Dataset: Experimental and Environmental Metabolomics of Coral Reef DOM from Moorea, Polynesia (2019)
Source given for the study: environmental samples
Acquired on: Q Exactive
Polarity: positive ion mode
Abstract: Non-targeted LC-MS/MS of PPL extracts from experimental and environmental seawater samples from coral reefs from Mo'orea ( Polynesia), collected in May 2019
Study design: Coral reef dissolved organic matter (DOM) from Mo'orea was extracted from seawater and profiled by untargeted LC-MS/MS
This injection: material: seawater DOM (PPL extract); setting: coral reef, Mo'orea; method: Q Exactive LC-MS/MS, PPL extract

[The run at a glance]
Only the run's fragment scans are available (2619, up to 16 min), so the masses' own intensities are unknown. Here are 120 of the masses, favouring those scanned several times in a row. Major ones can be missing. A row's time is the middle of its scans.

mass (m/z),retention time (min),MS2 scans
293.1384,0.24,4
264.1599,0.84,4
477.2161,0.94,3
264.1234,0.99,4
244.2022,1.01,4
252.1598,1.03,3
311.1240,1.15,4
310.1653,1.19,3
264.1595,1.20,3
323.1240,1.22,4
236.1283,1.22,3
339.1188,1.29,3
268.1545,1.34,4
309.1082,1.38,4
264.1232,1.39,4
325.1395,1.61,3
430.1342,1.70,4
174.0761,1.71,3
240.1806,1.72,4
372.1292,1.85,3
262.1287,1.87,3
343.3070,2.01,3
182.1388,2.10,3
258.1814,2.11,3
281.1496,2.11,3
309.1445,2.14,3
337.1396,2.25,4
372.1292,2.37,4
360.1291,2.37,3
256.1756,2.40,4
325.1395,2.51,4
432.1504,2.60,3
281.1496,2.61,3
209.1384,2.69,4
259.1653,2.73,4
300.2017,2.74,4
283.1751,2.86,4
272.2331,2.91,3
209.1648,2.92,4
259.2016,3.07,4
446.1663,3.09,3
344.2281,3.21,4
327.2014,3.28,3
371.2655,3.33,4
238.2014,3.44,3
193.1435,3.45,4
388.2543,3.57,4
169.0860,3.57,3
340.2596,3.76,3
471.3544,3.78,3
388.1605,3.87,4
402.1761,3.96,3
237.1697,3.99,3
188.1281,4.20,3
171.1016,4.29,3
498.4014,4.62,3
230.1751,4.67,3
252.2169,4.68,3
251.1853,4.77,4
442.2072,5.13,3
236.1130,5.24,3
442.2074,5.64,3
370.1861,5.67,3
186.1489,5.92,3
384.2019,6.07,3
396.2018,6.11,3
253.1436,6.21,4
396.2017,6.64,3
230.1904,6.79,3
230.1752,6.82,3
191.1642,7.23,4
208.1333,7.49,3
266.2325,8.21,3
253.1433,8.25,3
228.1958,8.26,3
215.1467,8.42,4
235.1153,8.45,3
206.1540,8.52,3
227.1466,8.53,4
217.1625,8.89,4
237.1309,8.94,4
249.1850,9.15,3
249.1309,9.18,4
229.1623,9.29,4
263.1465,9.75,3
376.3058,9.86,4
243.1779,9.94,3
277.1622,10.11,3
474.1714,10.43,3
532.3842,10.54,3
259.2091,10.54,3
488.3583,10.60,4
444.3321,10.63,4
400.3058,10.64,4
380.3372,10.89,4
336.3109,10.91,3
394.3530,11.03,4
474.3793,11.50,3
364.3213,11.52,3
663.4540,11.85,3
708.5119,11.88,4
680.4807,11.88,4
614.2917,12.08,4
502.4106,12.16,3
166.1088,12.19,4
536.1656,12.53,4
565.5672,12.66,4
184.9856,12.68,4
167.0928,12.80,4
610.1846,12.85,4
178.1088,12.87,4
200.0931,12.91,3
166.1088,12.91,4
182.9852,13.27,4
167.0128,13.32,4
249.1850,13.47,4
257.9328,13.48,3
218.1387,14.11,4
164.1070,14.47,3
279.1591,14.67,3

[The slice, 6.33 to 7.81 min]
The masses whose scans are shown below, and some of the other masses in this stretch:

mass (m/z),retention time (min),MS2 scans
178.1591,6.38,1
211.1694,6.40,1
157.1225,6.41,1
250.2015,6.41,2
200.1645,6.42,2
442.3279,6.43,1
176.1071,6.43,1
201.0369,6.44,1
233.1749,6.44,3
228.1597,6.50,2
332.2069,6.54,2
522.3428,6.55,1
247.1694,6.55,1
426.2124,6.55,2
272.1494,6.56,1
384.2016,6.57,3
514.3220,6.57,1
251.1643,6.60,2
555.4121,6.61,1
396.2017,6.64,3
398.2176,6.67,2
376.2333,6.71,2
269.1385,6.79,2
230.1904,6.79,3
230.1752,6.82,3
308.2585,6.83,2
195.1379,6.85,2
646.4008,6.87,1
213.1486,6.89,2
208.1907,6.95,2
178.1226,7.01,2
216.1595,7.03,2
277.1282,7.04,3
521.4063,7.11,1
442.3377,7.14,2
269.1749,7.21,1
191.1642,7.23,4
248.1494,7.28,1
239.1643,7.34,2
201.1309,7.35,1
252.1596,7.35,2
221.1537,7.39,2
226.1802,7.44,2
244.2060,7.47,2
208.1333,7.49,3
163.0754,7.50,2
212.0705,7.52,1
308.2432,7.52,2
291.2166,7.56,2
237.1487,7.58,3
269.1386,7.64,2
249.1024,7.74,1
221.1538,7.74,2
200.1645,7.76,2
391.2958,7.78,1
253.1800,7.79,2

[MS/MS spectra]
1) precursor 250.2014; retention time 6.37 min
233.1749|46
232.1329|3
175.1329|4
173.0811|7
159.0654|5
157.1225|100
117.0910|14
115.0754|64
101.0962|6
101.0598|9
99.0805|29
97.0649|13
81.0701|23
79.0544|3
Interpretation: Likely formula C12H24O4 ([M+NH4]+, ion C12H28NO4+).
Peak assignments:
- 233.1749 C12H25O4+ loss of NH3
- 157.1225 C9H17O2+
- 117.0910 C6H13O2+ loss of C6H15NO2
- 115.0754 C6H11O2+
- 101.0962 C6H13O+ loss of C6H15NO3
- 101.0598 C5H9O2+
- 99.0805 C6H11O+
- 97.0649 C6H9O+
- 81.0701 C6H9+

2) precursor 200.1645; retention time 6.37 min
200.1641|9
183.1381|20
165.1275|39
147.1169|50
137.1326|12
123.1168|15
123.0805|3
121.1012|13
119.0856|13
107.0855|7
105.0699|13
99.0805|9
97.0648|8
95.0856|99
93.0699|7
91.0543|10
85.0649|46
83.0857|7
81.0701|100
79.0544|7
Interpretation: Ion formula C11H22NO2+; adduct and structure open.
Peak assignments:
- 200.1641 precursor
- 183.1381 C11H19O2+ loss of NH3
- 165.1275 C11H17O+ loss of H2O + NH3
- 147.1169 C11H15+ loss of 2 H2O + NH3
- 137.1326 C10H17+ loss of CH5NO2
- 123.1168 C9H15+ loss of C2H7NO2
- 121.1012 C9H13+
- 119.0856 C9H11+
- 107.0855 C8H11+
- 105.0699 C8H9+
- 99.0805 C6H11O+ loss of C5H11NO
- 97.0648 C6H9O+ loss of C5H13NO
- 95.0856 C7H11+ loss of C4H11NO2
- 93.0699 C7H9+
- 91.0543 C7H7+
- 85.0649 C5H9O+ loss of C6H13NO
- 83.0857 C6H11+ loss of C5H11NO2
- 81.0701 C6H9+ loss of C5H13NO2
- 79.0544 C6H7+

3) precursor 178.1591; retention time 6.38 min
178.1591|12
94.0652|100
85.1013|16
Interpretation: Likely formula C12H19N ([M+H]+, ion C12H20N+).
Peak assignments:
- 178.1591 precursor
- 94.0652 C6H8N+ loss of C6H12
- 85.1013 C6H13+ loss of C6H7N

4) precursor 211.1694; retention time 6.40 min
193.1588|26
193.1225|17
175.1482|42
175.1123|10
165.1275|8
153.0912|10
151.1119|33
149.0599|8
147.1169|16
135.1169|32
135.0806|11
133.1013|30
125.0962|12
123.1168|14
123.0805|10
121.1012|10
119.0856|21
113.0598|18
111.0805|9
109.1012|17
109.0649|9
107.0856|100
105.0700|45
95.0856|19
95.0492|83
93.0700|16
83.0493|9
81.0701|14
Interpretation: Likely formula C13H22O2 ([M+H]+, ion C13H23O2+).
Peak assignments:
- 193.1588 C13H21O+ loss of H2O
- 175.1482 C13H19+ loss of 2 H2O
- 165.1275 C11H17O+ loss of C2H6O
- 153.0912 C9H13O2+ loss of C4H10
- 151.1119 C10H15O+ loss of C3H8O
- 147.1169 C11H15+
- 135.1169 C10H15+ loss of C3H8O2
- 133.1013 C10H13+
- 125.0962 C8H13O+ loss of C5H10O
- 123.1168 C9H15+ loss of C4H8O2
- 123.0805 C8H11O+ loss of C5H12O
- 121.1012 C9H13+ loss of C4H10O2
- 113.0598 C6H9O2+ loss of C7H14
- 111.0805 C7H11O+ loss of C6H12O
- 109.1012 C8H13+ loss of C5H10O2
- 109.0649 C7H9O+ loss of C6H14O
- 107.0856 C8H11+ loss of C5H12O2
- 105.0700 C8H9+
- 95.0856 C7H11+ loss of C6H12O2
- 95.0492 C6H7O+ loss of C7H16O
- 93.0700 C7H9+ loss of C6H14O2
- 83.0493 C5H7O+ loss of C8H16O
- 81.0701 C6H9+ loss of C7H14O2

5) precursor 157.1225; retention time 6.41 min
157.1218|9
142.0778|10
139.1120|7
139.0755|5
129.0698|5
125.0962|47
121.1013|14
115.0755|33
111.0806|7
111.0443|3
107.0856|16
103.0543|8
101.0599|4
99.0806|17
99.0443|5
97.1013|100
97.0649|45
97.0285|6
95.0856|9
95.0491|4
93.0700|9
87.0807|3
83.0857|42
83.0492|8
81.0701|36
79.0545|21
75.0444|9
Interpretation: Ion formula C9H17O2+; adduct and structure open.
Peak assignments:
- 157.1218 precursor
- 139.1120 C9H15O+ loss of H2O
- 125.0962 C8H13O+ loss of CH4O
- 121.1013 C9H13+ loss of 2 H2O
- 115.0755 C6H11O2+ loss of C3H6
- 111.0806 C7H11O+ loss of C2H6O
- 107.0856 C8H11+
- 99.0806 C6H11O+ loss of C3H6O
- 99.0443 C5H7O2+ loss of C4H10
- 97.1013 C7H13+ loss of C2H4O2
- 97.0649 C6H9O+ loss of C3H8O
- 95.0856 C7H11+ loss of C2H6O2
- 93.0700 C7H9+
- 83.0857 C6H11+ loss of C3H6O2
- 83.0492 C5H7O+ loss of C4H10O
- 81.0701 C6H9+ loss of C3H8O2
- 79.0545 C6H7+
- 75.0444 C3H7O2+ loss of C6H10

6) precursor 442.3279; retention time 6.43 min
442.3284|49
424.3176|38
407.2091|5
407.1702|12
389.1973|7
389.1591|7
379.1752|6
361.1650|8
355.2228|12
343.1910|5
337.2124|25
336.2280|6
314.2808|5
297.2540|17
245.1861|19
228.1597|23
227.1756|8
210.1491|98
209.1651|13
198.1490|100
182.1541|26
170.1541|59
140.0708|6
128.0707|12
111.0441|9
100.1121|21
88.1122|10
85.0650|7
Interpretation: Likely formula C23H43N3O5 ([M+H]+, ion C23H44N3O5+).
Peak assignments:
- 442.3284 precursor
- 424.3176 C23H42N3O4+ loss of H2O
- 355.2228 C18H31N2O5+ loss of C5H13N
- 314.2808 C17H36N3O2+ loss of C6H8O3
- 297.2540 C17H33N2O2+ loss of C6H11NO3
- 245.1861 C12H25N2O3+ loss of C11H19NO2
- 228.1597 C12H22NO3+
- 227.1756 C12H23N2O2+
- 210.1491 C12H20NO2+
- 209.1651 C12H21N2O+
- 198.1490 C11H20NO2+
- 182.1541 C11H20NO+
- 170.1541 C10H20NO+
- 140.0708 C7H10NO2+
- 128.0707 C6H10NO2+
- 111.0441 C6H7O2+
- 100.1121 C6H14N+
- 88.1122 C5H14N+
- 85.0650 C5H9O+

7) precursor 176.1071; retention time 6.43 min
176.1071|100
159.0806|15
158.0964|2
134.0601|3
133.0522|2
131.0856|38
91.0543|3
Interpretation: Ion formula C11H14NO+; adduct and structure open.
Peak assignments:
- 176.1071 precursor
- 159.0806 C11H11O+ loss of NH3
- 158.0964 C11H12N+ loss of H2O
- 134.0601 C8H8NO+ loss of C3H6
- 131.0856 C10H11+ loss of CH3NO
- 91.0543 C7H7+ loss of C4H7NO

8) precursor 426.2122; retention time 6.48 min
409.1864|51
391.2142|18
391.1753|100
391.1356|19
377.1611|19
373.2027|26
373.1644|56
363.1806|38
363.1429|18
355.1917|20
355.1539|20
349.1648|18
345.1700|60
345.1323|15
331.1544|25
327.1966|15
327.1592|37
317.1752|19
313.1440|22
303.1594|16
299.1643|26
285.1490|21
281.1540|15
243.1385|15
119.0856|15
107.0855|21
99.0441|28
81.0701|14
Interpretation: Likely formula C21H28O8 ([M+NH4]+, ion C21H32NO8+).
Peak assignments:
- 409.1864 C21H29O8+ loss of NH3
- 391.1753 C21H27O7+ loss of H2O + NH3
- 373.1644 C21H25O6+ loss of 2 H2O + NH3
- 363.1806 C20H27O6+ loss of CH5NO2
- 363.1429 C19H23O7+
- 355.1539 C21H23O5+
- 349.1648 C19H25O6+ loss of C2H7NO2
- 345.1700 C20H25O5+
- 331.1544 C19H23O5+
- 327.1592 C20H23O4+
- 317.1752 C19H25O4+ loss of C2H7NO4
- 313.1440 C19H21O4+
- 303.1594 C18H23O4+ loss of C3H9NO4
- 299.1643 C19H23O3+
- 285.1490 C18H21O3+
- 281.1540 C19H21O2+
- 243.1385 C16H19O2+ loss of C5H13NO6
- 119.0856 C9H11+
- 107.0855 C8H11+
- 99.0441 C5H7O2+
- 81.0701 C6H9+

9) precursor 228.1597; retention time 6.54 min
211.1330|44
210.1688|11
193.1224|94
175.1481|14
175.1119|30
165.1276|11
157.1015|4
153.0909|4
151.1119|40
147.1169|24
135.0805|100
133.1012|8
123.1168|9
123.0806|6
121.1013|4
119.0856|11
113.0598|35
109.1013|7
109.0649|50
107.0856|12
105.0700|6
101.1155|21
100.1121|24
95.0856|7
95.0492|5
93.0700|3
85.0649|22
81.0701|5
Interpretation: Ion formula C12H22NO3+; adduct and structure open.
Peak assignments:
- 211.1330 C12H19O3+ loss of NH3
- 193.1224 C12H17O2+ loss of H2O + NH3
- 175.1119 C12H15O+ loss of 2 H2O + NH3
- 165.1276 C11H17O+ loss of CH5NO2
- 157.1015 C12H13+
- 153.0909 C9H13O2+ loss of C3H9NO
- 151.1119 C10H15O+ loss of C2H7NO2
- 147.1169 C11H15+
- 135.0805 C9H11O+
- 133.1012 C10H13+
- 123.1168 C9H15+ loss of C3H7NO3
- 123.0806 C8H11O+ loss of C4H11NO2
- 121.1013 C9H13+ loss of C3H9NO3
- 119.0856 C9H11+
- 113.0598 C6H9O2+ loss of C6H13NO
- 109.1013 C8H13+ loss of C4H9NO3
- 109.0649 C7H9O+ loss of C5H13NO2
- 107.0856 C8H11+ loss of C4H11NO3
- 105.0700 C8H9+
- 95.0856 C7H11+ loss of C5H11NO3
- 95.0492 C6H7O+ loss of C6H15NO2
- 85.0649 C5H9O+ loss of C7H13NO2
- 81.0701 C6H9+ loss of C6H13NO3

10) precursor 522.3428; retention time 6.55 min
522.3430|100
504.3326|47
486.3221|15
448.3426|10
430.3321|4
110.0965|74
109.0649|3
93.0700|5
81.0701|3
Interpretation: Ion formula C29H48NO7+; adduct and structure open.
Peak assignments:
- 522.3430 precursor
- 504.3326 C29H46NO6+ loss of H2O
- 486.3221 C29H44NO5+ loss of 2 H2O
- 448.3426 C27H46NO4+ loss of C2H2O3
- 430.3321 C27H44NO3+ loss of C2H4O4
- 110.0965 C7H12N+
- 93.0700 C7H9+

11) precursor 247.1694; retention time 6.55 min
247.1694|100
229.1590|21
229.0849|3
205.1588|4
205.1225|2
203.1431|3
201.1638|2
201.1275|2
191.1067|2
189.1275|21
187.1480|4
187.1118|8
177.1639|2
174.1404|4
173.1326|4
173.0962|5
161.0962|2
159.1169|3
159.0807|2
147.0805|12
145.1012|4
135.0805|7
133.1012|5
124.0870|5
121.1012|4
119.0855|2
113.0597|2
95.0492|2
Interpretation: Likely formula C16H22O2 ([M+H]+, ion C16H23O2+).
Structure candidates for C16H22O2 [M+H]+, most likely first:
- CC(=O)C=C(C)C=CC1C(C)=CC(=O)CC1(C)C, p=6%
- 10-butyl-2-methyltricyclo[6.3.0.01,5]undec-10-ene-3,7-dione, CCCCC1=CC23C(CC(=O)C2C)CC(=O)C3C1, p=5%
- not listed, p=89%
Peak assignments:
- 247.1694 precursor
- 229.1590 C16H21O+ loss of H2O
- 205.1588 C14H21O+ loss of C2H2O
- 205.1225 C13H17O2+ loss of C3H6
- 203.1431 C14H19O+ loss of C2H4O
- 201.1638 C15H21+ loss of CH2O2
- 201.1275 C14H17O+ loss of C2H6O
- 191.1067 C12H15O2+ loss of C4H8
- 189.1275 C13H17O+ loss of C3H6O
- 187.1480 C14H19+ loss of C2H4O2
- 187.1118 C13H15O+ loss of C3H8O
- 177.1639 C13H21+ loss of C3H2O2
- 174.1404 C13H18+•
- 173.1326 C13H17+ loss of C3H6O2
- 173.0962 C12H13O+ loss of C4H10O
- 161.0962 C11H13O+ loss of C5H10O
- 159.1169 C12H15+ loss of C4H8O2
- 159.0807 C11H11O+ loss of C5H12O
- 147.0805 C10H11O+ loss of C6H12O
- 145.1012 C11H13+ loss of C5H10O2
- 135.0805 C9H11O+ loss of C7H12O
- 133.1012 C10H13+ loss of C6H10O2
- 121.1012 C9H13+ loss of C7H10O2
- 119.0855 C9H11+ loss of C7H12O2
- 113.0597 C6H9O2+ loss of C10H14
- 95.0492 C6H7O+ loss of C10H16O

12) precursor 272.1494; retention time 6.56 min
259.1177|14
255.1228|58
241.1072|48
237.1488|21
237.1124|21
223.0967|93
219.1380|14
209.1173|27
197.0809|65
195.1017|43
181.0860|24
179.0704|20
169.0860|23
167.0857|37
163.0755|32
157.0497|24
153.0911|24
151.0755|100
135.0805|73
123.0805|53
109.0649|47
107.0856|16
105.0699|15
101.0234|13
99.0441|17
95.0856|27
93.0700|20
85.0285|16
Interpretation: Likely formula C13H18O5 ([M+NH4]+, ion C13H22NO5+).
Peak assignments:
- 255.1228 C13H19O5+ loss of NH3
- 241.1072 C12H17O5+ loss of CH5N
- 237.1124 C13H17O4+ loss of H2O + NH3
- 223.0967 C12H15O4+
- 209.1173 C12H17O3+ loss of CH5NO2
- 197.0809 C10H13O4+ loss of C3H9NO
- 195.1017 C11H15O3+ loss of C2H7NO2
- 181.0860 C10H13O3+ loss of C3H9NO2
- 179.0704 C10H11O3+
- 169.0860 C9H13O3+ loss of C4H9NO2
- 163.0755 C10H11O2+
- 157.0497 C7H9O4+ loss of C6H13NO
- 153.0911 C9H13O2+ loss of C4H9NO3
- 151.0755 C9H11O2+ loss of C4H11NO3
- 135.0805 C9H11O+ loss of C4H11NO4
- 123.0805 C8H11O+ loss of C5H11NO4
- 109.0649 C7H9O+ loss of C6H13NO4
- 107.0856 C8H11+ loss of C5H11NO5
- 105.0699 C8H9+ loss of C5H13NO5
- 101.0234 C4H5O3+ loss of C9H17NO2
- 99.0441 C5H7O2+ loss of C8H15NO3
- 95.0856 C7H11+ loss of C6H11NO5
- 93.0700 C7H9+ loss of C6H13NO5
- 85.0285 C4H5O2+ loss of C9H17NO3

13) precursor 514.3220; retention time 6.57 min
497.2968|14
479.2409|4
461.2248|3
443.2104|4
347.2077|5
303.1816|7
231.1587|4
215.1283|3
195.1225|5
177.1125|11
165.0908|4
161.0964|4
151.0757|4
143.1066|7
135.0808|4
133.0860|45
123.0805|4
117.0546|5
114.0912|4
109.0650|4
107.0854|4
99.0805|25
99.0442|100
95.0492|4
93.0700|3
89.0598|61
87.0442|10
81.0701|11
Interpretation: Likely formula C23H44O11 ([M+NH4]+, ion C23H48NO11+).
Peak assignments:
- 497.2968 C23H45O11+ loss of NH3
- 195.1225 C8H19O5+
- 177.1125 C8H17O4+
- 165.0908 C10H13O2+
- 143.1066 C8H15O2+
- 135.0808 C9H11O+
- 133.0860 C6H13O3+
- 123.0805 C8H11O+
- 117.0546 C5H9O3+
- 109.0650 C7H9O+
- 99.0805 C6H11O+
- 99.0442 C5H7O2+
- 89.0598 C4H9O2+
- 87.0442 C4H7O2+
- 81.0701 C6H9+

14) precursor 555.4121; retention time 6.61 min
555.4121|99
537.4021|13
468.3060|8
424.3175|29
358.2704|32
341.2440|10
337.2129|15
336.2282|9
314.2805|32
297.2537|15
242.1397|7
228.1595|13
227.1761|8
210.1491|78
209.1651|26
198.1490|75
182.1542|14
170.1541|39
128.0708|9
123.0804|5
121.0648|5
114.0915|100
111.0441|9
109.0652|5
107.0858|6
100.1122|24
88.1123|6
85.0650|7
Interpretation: Likely formula C29H54N4O6 ([M+H]+, ion C29H55N4O6+). Likely class: Fatty Acyls.
Peak assignments:
- 555.4121 precursor
- 537.4021 C29H53N4O5+ loss of H2O
- 468.3060 C24H42N3O6+ loss of C5H13N
- 424.3175 C23H42N3O4+ loss of C6H13NO2
- 358.2704 C18H36N3O4+ loss of C11H19NO2
- 341.2440 C18H33N2O4+
- 337.2129 C18H29N2O4+
- 336.2282 C18H30N3O3+
- 314.2805 C17H36N3O2+
- 297.2537 C17H33N2O2+
- 242.1397 C12H20NO4+
- 228.1595 C12H22NO3+
- 227.1761 C12H23N2O2+
- 210.1491 C12H20NO2+
- 209.1651 C12H21N2O+
- 198.1490 C11H20NO2+
- 182.1542 C11H20NO+
- 170.1541 C10H20NO+
- 128.0708 C6H10NO2+
- 123.0804 C8H11O+
- 121.0648 C8H9O+
- 114.0915 C6H12NO+
- 111.0441 C6H7O2+
- 109.0652 C7H9O+
- 107.0858 C8H11+
- 100.1122 C6H14N+
- 88.1123 C5H14N+
- 85.0650 C5H9O+

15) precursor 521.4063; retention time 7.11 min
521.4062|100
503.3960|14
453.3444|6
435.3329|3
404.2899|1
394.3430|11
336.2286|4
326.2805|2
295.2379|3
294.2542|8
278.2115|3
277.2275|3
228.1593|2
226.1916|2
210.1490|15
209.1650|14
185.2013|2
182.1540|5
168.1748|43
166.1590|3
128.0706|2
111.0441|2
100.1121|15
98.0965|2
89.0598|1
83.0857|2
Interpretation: Likely formula C29H52N4O4 ([M+H]+, ion C29H53N4O4+).
Peak assignments:
- 521.4062 precursor
- 503.3960 C29H51N4O3+ loss of H2O
- 453.3444 C24H45N4O4+ loss of C5H8
- 435.3329 C24H43N4O3+ loss of C5H10O
- 394.3430 C23H44N3O2+ loss of C6H9NO2
- 336.2286 C18H30N3O3+ loss of C11H23NO
- 295.2379 C17H31N2O2+
- 294.2542 C17H32N3O+
- 278.2115 C17H28NO2+
- 277.2275 C17H29N2O+
- 226.1916 C12H24N3O+
- 210.1490 C12H20NO2+
- 209.1650 C12H21N2O+
- 182.1540 C11H20NO+
- 168.1748 C11H22N+
- 166.1590 C11H20N+
- 128.0706 C6H10NO2+
- 100.1121 C6H14N+
- 98.0965 C6H12N+

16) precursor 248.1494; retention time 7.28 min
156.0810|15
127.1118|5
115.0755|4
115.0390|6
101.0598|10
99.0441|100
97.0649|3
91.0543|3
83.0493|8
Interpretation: Candidate ion formulas, none certain: C11H22NO5+, score 0.62. Top candidate: [M+H]+ of C11H21NO5. If C11H22NO5+: fragment formulas: 127.1118 C8H15O+, 115.0390 C5H7O3+, 101.0598 C5H9O2+, 99.0441 C5H7O2+, 83.0493 C5H7O+. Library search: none.

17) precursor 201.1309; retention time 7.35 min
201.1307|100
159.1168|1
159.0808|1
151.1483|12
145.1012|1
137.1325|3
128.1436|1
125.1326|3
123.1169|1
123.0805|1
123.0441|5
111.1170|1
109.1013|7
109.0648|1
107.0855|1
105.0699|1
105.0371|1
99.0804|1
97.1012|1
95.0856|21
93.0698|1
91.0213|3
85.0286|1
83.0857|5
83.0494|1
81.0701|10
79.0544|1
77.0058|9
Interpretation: Ion formula C11H21OS+; adduct and structure open.
Peak assignments:
- 201.1307 precursor
- 151.1483 C11H19+ loss of H2OS
- 137.1325 C10H17+ loss of CH4OS
- 125.1326 C9H17+ loss of C2H4OS
- 123.1169 C9H15+ loss of C2H6OS
- 123.0805 C8H11O+
- 111.1170 C8H15+ loss of C3H6OS
- 109.1013 C8H13+ loss of C3H8OS
- 109.0648 C7H9O+
- 107.0855 C8H11+
- 105.0699 C8H9+
- 105.0371 C4H9OS+ loss of C7H12
- 97.1012 C7H13+ loss of C4H8OS
- 95.0856 C7H11+ loss of C4H10OS
- 93.0698 C7H9+
- 91.0213 C3H7OS+ loss of C8H14
- 83.0857 C6H11+ loss of C5H10OS
- 83.0494 C5H7O+ loss of C6H14S
- 81.0701 C6H9+ loss of C5H12OS
- 79.0544 C6H7+
- 77.0058 C2H5OS+ loss of C9H16

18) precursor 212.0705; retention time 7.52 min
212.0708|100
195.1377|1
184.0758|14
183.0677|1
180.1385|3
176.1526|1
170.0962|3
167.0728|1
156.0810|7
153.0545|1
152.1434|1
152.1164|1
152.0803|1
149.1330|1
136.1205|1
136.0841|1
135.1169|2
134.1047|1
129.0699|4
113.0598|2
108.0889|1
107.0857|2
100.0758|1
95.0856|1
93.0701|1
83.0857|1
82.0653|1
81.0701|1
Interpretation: Precursor loses CO to 184.0758. Candidate ion formulas, none certain: C13H10NO2+, score 0.92. Top candidate: [M+H]+ of C13H9NO2. If C13H10NO2+: fragment formulas: 184.0758 C12H10NO+, 156.0810 C11H10N+, 129.0699 C10H9+. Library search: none.

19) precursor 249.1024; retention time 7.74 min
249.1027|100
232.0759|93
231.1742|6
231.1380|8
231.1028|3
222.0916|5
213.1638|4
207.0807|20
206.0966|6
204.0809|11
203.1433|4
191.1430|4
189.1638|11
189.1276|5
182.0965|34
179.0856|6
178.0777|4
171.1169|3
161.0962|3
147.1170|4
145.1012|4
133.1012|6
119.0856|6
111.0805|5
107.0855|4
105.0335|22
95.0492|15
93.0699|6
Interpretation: Likely formula C16H12N2O ([M+H]+, ion C16H13N2O+).
Structure candidates for C16H12N2O [M+H]+, most likely first:
- 2-cyano-3,3-diphenylprop-2-enamide, N#CC(C(N)=O)=C(c1ccccc1)c1ccccc1, p=51%
- 5-imino-3,4-diphenylpyrrol-2-one, N=C1NC(=O)C(c2ccccc2)=C1c1ccccc1, p=3%
- not listed, p=46%
Peak assignments:
- 249.1027 precursor
- 232.0759 C16H10NO+ loss of NH3
- 222.0916 C15H12NO+ loss of HCN
- 207.0807 C15H11O+ loss of CH2N2
- 206.0966 C15H12N+ loss of HNCO
- 204.0809 C15H10N+ loss of CH3NO
- 182.0965 C13H12N+ loss of C3HNO
- 179.0856 C14H11+ loss of C2H2N2O
- 105.0335 C7H5O+ loss of C9H8N2
- 95.0492 C6H7O+ loss of C10H6N2

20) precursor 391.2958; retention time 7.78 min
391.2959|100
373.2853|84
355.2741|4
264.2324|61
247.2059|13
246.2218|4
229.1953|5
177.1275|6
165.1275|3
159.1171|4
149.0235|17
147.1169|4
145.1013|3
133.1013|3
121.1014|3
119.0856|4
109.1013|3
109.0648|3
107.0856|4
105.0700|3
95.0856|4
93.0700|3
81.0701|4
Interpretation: Ion formula C23H39N2O3+; adduct and structure open.
Peak assignments:
- 391.2959 precursor
- 373.2853 C23H37N2O2+ loss of H2O
- 355.2741 C23H35N2O+ loss of 2 H2O
- 264.2324 C17H30NO+ loss of C6H9NO2
- 247.2059 C17H27O+ loss of C6H12N2O2
- 246.2218 C17H28N+ loss of C6H11NO3
- 229.1953 C17H25+ loss of C6H14N2O3
- 177.1275 C12H17O+
- 159.1171 C12H15+
- 149.0235 C8H5O3+
- 147.1169 C11H15+
- 121.1014 C9H13+
- 119.0856 C9H11+
- 107.0856 C8H11+
- 95.0856 C7H11+
- 81.0701 C6H9+

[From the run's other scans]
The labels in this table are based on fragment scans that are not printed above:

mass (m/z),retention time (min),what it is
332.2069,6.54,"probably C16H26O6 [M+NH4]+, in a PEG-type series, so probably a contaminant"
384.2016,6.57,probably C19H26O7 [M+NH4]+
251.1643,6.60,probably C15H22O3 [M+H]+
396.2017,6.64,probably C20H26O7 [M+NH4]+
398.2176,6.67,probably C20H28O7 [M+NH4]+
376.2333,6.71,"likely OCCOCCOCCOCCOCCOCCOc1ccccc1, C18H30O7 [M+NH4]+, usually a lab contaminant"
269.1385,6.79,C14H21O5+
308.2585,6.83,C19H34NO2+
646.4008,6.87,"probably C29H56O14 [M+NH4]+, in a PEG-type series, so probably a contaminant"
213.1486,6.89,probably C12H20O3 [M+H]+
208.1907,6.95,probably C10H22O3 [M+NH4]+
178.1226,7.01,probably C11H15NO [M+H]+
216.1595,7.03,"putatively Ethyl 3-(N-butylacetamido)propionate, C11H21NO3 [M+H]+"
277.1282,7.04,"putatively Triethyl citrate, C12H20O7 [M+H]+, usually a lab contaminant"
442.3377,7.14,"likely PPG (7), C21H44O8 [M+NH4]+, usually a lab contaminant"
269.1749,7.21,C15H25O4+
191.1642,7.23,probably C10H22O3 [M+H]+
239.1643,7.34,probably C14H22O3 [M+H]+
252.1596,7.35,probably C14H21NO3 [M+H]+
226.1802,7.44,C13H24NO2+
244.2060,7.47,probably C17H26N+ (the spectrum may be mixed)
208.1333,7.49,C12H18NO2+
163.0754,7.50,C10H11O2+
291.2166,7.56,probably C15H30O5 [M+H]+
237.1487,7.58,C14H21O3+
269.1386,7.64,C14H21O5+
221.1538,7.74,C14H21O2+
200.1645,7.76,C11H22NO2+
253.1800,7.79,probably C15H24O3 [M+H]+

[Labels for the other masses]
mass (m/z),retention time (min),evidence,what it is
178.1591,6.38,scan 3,probably C12H19N [M+H]+
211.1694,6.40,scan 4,probably C13H22O2 [M+H]+
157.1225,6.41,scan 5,C9H17O2+
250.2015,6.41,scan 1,probably C12H24O4 [M+NH4]+
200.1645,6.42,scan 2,C11H22NO2+
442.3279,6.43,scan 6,probably C23H43N3O5 [M+H]+
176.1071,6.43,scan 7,C11H14NO+
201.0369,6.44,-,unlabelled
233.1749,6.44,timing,probably [M+H]+ of the molecule that gives 250.2015 (C12H24O4)
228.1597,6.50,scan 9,C12H22NO3+
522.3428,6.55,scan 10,C29H48NO7+
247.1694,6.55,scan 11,probably C16H22O2 [M+H]+
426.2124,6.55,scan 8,probably C21H28O8 [M+NH4]+
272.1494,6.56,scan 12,probably C13H18O5 [M+NH4]+
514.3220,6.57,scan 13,"probably C23H44O11 [M+NH4]+, in a PEG-type series, so probably a contaminant"
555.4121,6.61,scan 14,probably C29H54N4O6 [M+H]+
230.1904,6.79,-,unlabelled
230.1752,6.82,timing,probably [M+NH4]+ of the molecule that gives 213.1486 (C12H20O3)
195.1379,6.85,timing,probably [M+H-H2O]+ of the molecule that gives 213.1486 (C12H20O3)
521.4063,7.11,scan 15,probably C29H52N4O4 [M+H]+
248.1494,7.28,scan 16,unlabelled
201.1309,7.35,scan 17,C11H21OS+
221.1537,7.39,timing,probably [M+H-H2O]+ of the molecule that gives 239.1643 (C14H22O3)
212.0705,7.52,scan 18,unlabelled
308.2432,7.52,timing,probably [M+NH4]+ of the molecule that gives 291.2166 (C15H30O5)
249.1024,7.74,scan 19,probably C16H12N2O [M+H]+
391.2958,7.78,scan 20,C23H39N2O3+

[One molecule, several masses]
- At 6.41 min, 2 masses probably come from one molecule, C12H24O4: 250.2015 [M+NH4]+ and 233.1749 [M+H]+.
- At 6.89 min, 3 masses probably come from one molecule, C12H20O3: 213.1486 [M+H]+, 230.1752 [M+NH4]+ and 195.1379 [M+H-H2O]+.
- At 7.34 min, 2 masses probably come from one molecule, C14H22O3: 239.1643 [M+H]+ and 221.1537 [M+H-H2O]+.
- At 7.56 min, 2 masses probably come from one molecule, C15H30O5: 291.2166 [M+H]+ and 308.2432 [M+NH4]+.